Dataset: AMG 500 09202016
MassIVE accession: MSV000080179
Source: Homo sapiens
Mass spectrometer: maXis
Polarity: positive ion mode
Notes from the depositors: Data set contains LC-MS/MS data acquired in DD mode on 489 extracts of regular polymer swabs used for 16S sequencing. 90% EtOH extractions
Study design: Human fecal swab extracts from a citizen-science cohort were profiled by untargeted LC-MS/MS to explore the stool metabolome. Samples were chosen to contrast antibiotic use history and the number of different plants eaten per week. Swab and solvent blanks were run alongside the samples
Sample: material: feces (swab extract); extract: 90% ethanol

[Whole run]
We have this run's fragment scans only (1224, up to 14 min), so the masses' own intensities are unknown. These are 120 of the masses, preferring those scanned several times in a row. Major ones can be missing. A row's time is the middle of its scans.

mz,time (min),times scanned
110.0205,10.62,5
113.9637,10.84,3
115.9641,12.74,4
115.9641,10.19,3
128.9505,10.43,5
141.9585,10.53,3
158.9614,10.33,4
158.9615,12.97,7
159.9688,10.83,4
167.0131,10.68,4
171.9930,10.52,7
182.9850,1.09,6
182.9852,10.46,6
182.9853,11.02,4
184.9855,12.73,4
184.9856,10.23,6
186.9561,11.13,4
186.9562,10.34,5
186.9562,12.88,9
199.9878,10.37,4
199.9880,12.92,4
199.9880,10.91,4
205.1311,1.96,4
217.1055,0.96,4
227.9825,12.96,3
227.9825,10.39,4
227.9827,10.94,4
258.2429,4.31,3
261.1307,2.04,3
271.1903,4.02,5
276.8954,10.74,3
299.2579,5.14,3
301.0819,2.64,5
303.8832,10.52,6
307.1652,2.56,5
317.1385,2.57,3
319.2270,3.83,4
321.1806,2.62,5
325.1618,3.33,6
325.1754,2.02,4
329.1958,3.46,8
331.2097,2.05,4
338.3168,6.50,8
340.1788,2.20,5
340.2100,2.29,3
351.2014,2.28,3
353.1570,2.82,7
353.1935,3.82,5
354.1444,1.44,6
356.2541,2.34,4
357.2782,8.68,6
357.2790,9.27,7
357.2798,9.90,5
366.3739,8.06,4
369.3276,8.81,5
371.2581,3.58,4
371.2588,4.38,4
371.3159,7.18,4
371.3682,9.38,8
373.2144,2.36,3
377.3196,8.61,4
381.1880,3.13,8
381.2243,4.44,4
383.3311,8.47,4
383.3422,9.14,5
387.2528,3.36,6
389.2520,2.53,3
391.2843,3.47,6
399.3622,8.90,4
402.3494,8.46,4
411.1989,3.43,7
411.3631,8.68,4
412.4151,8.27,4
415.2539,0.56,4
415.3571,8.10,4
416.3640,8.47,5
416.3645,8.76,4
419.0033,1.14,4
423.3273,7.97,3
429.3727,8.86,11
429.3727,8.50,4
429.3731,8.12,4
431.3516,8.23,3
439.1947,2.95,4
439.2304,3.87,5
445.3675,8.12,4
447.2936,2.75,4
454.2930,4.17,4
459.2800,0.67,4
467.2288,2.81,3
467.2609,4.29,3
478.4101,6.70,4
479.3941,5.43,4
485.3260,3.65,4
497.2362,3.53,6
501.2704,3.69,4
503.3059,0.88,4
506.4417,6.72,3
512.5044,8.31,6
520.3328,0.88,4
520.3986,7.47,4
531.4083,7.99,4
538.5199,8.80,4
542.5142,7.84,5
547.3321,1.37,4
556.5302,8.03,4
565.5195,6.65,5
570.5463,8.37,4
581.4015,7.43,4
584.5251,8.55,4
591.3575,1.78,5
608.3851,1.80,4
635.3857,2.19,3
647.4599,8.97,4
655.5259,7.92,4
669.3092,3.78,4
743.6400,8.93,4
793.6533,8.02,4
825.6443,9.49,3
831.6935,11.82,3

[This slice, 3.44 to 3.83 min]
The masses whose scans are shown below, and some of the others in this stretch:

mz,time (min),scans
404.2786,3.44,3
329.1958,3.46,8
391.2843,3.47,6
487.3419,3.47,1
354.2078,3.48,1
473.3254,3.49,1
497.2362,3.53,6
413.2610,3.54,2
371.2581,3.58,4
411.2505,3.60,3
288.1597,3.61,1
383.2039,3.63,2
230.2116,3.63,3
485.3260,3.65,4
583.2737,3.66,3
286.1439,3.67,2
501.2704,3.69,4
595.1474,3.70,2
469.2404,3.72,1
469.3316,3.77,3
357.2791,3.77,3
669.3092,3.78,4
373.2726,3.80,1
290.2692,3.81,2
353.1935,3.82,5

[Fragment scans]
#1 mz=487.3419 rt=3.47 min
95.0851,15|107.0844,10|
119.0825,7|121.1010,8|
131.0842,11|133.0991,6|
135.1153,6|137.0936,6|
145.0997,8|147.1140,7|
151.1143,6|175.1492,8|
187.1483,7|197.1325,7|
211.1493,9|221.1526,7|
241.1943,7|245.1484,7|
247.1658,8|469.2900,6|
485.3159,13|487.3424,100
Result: The ion is C30H47O5+.

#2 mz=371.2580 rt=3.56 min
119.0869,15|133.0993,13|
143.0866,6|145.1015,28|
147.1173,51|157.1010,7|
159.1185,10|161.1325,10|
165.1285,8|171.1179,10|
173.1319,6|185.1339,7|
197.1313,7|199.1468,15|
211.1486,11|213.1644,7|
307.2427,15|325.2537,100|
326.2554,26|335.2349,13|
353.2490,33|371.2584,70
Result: The ion is C24H35O3+. Confidence 1.00.
Peak formulas, by exact mass:
  371.2584 C24H35O3+ precursor
  353.2490 C24H33O2+
  325.2537 C23H33O+
  307.2427 C23H31+
  213.1644 C16H21+
  211.1486 C16H19+
  173.1319 C13H17+
  161.1325 C12H17+
  157.1010 C12H13+
  147.1173 C11H15+
  145.1015 C11H13+
Possible structures for C24H34O3 [M+H]+ (probability):
  CC(CCC(=O)O)C1CCC2C3C=CC4C=CCCC4(C)C3CC(=O)C12C (in silico), p=0.10
  3-Oxo-5beta-chola-8(14),11-dien-24-oic Acid, CC(CCC(=O)O)C1CCC2=C3CCC4CC(=O)CCC4(C)C3C=CC21C, p=0.04
  none of these, p=0.86

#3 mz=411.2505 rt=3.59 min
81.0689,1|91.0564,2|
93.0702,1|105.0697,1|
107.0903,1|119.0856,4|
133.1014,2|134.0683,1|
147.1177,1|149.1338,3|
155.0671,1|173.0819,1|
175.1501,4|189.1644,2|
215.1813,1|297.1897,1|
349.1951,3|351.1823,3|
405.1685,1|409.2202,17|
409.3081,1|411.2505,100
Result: Ion formula probably C24H36NaO4+.

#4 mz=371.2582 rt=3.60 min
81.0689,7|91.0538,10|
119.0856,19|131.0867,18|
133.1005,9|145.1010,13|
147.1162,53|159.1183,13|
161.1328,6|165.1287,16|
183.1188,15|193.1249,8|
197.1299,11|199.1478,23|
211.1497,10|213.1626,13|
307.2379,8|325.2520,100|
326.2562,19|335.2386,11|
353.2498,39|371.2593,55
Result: The ion is C24H35O3+. This scan alone may not settle the call. Confidence 0.98.
Peak formulas, by exact mass:
  371.2593 C24H35O3+ precursor
  325.2520 C23H33O+
  199.1478 C15H19+
  161.1328 C12H17+
  147.1162 C11H15+
  145.1010 C11H13+
  133.1005 C10H13+
  119.0856 C9H11+
  91.0538 C7H7+
  81.0689 C6H9+
Possible structures for C24H36O4 [M+H-H2O]+ (probability):
  3,12-Diketocholanic acid, CC(CCC(=O)O)C1CCC2C3CCC4CC(=O)CCC4(C)C3CC(=O)C12C, p=0.33
  3,6-Diketocholanic acid, CC(CCC(=O)O)C1CCC2C3CC(=O)C4CC(=O)CCC4(C)C3CCC12C, p=0.03
  3,7-Diketocholanic acid, CC(CCC(=O)O)C1CCC2C3C(=O)CC4CC(=O)CCC4(C)C3CCC12C, p=0.03
  none of these, p=0.61

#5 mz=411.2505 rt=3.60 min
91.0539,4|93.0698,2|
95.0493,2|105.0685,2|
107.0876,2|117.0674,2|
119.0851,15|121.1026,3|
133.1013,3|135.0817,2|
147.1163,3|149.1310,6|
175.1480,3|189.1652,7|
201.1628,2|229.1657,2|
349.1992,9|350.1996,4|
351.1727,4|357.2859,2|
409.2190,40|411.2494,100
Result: Ion formula probably C24H36NaO4+. This scan alone may not settle the call.

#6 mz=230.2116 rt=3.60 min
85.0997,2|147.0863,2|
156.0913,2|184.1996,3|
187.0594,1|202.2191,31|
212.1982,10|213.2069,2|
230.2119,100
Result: The ion is C13H28NO2+. This scan alone may not settle the call.

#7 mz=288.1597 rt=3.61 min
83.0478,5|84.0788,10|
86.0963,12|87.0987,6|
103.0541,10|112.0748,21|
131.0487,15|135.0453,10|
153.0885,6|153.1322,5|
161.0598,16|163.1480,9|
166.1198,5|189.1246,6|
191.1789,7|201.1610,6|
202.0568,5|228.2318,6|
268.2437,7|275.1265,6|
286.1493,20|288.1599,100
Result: Likely formula C17H21NO3 ([M+H]+, ion C17H22NO3+).

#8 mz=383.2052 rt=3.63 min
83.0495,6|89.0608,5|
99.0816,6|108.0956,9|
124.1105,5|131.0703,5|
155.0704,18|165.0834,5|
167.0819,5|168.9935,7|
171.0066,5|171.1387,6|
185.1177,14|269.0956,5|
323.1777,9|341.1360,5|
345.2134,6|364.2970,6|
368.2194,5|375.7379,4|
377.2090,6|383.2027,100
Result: By mass alone: 171.1387 C10H19O2+, 167.0819 C8H11N2O2+, 155.0704 C8H11O3+, 131.0703 C6H11O3+, 83.0495 C5H7O+.

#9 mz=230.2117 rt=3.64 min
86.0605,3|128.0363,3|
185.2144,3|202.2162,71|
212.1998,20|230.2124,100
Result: Likely formula C13H27NO2 ([M+H]+, ion C13H28NO2+). This scan alone may not settle the call. Confidence 0.87.
Peak formulas, by exact mass:
  230.2124 C13H28NO2+ precursor
  202.2162 C12H28NO+
  86.0605 C4H8NO+

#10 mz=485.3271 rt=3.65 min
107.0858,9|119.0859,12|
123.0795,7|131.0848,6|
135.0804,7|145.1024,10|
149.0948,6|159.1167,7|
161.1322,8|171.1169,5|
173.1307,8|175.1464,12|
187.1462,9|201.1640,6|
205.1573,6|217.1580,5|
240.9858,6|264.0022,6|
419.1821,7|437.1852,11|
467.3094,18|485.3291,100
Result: By mass alone: 171.1169 C13H15+, 161.1322 C12H17+, 159.1167 C12H15+, 135.0804 C9H11O+, 131.0848 C10H11+, 119.0859 C9H11+, 107.0858 C8H11+.

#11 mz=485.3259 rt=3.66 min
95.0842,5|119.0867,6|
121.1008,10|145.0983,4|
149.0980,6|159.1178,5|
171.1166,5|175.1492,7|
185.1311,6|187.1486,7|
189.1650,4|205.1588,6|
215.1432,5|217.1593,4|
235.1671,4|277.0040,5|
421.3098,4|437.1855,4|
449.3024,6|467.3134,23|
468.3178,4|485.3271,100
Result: The ion is C30H45O5+.

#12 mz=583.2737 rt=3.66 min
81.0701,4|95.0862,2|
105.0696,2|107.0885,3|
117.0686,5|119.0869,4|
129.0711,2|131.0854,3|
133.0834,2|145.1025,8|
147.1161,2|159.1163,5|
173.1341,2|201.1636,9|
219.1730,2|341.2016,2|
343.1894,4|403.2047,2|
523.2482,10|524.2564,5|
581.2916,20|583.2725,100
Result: By mass alone: 159.1163 C12H15+, 147.1161 C11H15+, 131.0854 C10H11+, 105.0696 C8H9+, 95.0862 C7H11+, 81.0701 C6H9+.

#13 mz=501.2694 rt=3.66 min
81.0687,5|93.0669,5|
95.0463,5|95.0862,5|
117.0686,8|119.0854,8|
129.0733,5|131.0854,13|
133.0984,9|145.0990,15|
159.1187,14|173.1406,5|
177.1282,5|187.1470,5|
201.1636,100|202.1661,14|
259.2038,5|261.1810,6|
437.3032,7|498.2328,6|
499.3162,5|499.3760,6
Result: Ion formula probably C25H41O10+. This scan alone may not settle the call. Confidence 0.78.
Peak formulas, by exact mass:
  201.1636 C15H21+
  177.1282 C12H17O+
  131.0854 C10H11+
  119.0854 C9H11+
  95.0862 C7H11+

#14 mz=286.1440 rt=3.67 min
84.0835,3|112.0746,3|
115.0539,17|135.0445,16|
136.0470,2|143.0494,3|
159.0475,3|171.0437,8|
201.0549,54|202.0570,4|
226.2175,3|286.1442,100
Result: The ion is C17H20NO3+. Confidence 1.00.
Peak formulas, by exact mass:
  286.1442 C17H20NO3+ precursor
  201.0549 C12H9O3+
  171.0437 C11H7O2+
  143.0494 C10H7O+
  135.0445 C8H7O2+
  115.0539 C9H7+

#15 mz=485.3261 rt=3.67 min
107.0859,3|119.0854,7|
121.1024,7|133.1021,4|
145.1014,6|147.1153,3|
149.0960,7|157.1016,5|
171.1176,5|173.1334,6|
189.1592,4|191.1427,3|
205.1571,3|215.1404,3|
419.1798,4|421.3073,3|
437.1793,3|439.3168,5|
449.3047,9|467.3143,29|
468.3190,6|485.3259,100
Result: The ion is C30H45O5+. Confidence 1.00.
Peak formulas, by exact mass:
  485.3259 C30H45O5+ precursor
  467.3143 C30H43O4+
  449.3047 C30H41O3+
  191.1427 C13H19O+
  173.1334 C13H17+
  171.1176 C13H15+
  157.1016 C12H13+
  149.0960 C10H13O+
  145.1014 C11H13+
  133.1021 C10H13+
  119.0854 C9H11+
  107.0859 C8H11+

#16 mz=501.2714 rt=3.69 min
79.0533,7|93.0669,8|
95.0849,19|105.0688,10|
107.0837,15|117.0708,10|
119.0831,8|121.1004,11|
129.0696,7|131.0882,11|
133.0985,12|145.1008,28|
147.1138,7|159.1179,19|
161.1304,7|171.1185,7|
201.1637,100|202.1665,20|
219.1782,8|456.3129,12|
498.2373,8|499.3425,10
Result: Ion formula probably C25H41O10+. This scan alone may not settle the call. Confidence 0.71.
Peak formulas, by exact mass:
  201.1637 C15H21+
  145.1008 C11H13+
  129.0696 C10H9+
  121.1004 C9H13+
  117.0708 C9H9+
  95.0849 C7H11+
  79.0533 C6H7+

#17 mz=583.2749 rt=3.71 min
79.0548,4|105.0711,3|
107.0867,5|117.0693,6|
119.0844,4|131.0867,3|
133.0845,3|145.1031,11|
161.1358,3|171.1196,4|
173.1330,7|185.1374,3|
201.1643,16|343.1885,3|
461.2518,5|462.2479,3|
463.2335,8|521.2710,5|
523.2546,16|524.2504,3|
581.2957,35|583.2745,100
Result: Precursor loses C2H4O2 to 523.2546. By mass alone: 173.1330 C13H17+, 117.0693 C9H9+, 79.0548 C6H7+.

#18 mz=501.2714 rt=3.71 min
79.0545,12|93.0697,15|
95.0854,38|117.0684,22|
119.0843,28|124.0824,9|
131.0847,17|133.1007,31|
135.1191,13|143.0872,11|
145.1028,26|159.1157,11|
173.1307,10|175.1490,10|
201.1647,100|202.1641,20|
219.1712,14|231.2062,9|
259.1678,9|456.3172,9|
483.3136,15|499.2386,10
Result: Ion formula probably C25H41O10+. This scan alone may not settle the call.

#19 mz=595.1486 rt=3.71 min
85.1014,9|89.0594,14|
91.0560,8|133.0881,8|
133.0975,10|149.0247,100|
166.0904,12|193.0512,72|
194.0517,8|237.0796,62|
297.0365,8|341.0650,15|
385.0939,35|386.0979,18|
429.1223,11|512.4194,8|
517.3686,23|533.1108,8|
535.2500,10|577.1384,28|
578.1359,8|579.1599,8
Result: Precursor loses H2O to 577.1384. By mass alone: 133.0975 C5H13N2O2+, 89.0594 C4H9O2+, 85.1014 C6H13+.

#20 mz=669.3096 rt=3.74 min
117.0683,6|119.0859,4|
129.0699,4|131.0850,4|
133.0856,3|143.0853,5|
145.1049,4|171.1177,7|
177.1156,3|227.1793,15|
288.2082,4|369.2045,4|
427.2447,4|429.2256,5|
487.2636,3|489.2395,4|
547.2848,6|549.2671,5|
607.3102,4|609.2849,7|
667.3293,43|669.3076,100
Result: Ion formula probably C31H50NaO14+.

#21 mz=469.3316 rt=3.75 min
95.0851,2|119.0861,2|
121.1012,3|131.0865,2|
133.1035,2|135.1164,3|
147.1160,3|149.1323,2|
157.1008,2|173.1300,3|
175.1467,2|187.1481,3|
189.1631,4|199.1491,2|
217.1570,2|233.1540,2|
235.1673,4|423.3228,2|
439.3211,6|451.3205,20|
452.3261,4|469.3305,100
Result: The ion is C30H45O4+. Confidence 1.00.
Peak formulas, by exact mass:
  469.3305 C30H45O4+ precursor
  451.3205 C30H43O3+
  439.3211 C29H43O3+
  233.1540 C15H21O2+
  189.1631 C14H21+
  187.1481 C14H19+
  157.1008 C12H13+
  149.1323 C11H17+
  147.1160 C11H15+
  135.1164 C10H15+
  121.1012 C9H13+
  119.0861 C9H11+
  95.0851 C7H11+

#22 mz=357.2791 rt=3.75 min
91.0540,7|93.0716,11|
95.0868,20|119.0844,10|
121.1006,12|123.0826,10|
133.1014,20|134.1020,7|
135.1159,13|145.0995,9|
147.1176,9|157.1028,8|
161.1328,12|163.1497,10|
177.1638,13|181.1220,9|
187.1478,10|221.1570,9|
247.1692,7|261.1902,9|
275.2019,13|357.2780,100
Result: The ion is C24H37O2+.

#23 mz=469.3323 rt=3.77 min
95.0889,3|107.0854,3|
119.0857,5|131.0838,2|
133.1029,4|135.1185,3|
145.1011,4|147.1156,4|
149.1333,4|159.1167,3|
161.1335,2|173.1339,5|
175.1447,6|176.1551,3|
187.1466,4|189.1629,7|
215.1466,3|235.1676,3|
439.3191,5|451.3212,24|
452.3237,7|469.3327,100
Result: The ion is C30H45O4+. Confidence 0.99.
Peak formulas, by exact mass:
  469.3327 C30H45O4+ precursor
  451.3212 C30H43O3+
  439.3191 C29H43O3+
  189.1629 C14H21+
  176.1551 C13H20+•
  159.1167 C12H15+
  149.1333 C11H17+
  145.1011 C11H13+
  119.0857 C9H11+
  107.0854 C8H11+

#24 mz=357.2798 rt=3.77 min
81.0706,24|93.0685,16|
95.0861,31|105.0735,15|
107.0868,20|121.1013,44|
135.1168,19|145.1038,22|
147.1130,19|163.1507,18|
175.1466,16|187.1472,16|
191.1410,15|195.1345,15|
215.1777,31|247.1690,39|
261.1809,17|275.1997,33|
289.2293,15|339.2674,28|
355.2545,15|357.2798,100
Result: Ion formula probably C24H37O2+.

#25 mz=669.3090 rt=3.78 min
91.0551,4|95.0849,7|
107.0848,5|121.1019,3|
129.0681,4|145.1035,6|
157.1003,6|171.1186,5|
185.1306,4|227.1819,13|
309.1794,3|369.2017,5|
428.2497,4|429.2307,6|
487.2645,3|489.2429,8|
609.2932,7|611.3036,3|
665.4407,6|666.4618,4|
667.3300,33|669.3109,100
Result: Ion formula probably C31H50NaO14+. This scan alone may not settle the call.

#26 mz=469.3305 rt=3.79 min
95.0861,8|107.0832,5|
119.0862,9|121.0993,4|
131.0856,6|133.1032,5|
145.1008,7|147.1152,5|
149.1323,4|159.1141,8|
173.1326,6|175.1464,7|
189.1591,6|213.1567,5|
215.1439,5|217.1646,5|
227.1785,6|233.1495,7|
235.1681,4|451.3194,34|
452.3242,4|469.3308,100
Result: The ion is C30H45O4+. Confidence 1.00.
Peak formulas, by exact mass:
  469.3308 C30H45O4+ precursor
  451.3194 C30H43O3+
  235.1681 C15H23O2+
  227.1785 C17H23+
  215.1439 C15H19O+
  173.1326 C13H17+
  149.1323 C11H17+
  145.1008 C11H13+
  131.0856 C10H11+
  119.0862 C9H11+
  95.0861 C7H11+

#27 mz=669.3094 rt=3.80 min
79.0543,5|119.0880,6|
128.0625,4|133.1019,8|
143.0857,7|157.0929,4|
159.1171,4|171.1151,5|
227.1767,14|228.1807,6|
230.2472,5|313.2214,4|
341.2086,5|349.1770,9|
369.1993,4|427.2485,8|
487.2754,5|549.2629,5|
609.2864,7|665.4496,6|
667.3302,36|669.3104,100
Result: Ion formula probably C31H50NaO14+.

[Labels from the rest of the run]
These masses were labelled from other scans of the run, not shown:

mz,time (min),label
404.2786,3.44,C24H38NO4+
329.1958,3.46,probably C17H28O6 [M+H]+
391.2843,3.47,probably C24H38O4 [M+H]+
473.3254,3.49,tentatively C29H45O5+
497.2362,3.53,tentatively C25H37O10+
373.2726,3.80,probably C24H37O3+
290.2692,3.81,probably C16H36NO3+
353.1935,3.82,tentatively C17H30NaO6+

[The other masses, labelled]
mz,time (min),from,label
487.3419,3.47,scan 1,probably C30H47O5+
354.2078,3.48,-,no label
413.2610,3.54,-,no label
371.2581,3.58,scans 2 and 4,C24H35O3+
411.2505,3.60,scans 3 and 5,tentatively C24H36NaO4+
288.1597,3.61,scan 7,probably C17H21NO3 [M+H]+
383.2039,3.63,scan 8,no label
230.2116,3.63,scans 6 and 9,probably C13H27NO2 [M+H]+
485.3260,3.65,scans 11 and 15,probably C30H45O5+
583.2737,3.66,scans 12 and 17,no label
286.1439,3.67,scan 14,C17H20NO3+
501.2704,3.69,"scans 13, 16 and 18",tentatively C25H41O10+
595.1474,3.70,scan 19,no label
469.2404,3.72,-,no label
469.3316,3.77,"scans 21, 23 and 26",C30H45O4+
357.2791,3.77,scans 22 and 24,probably C24H37O2+
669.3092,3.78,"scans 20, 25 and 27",tentatively C31H50NaO14+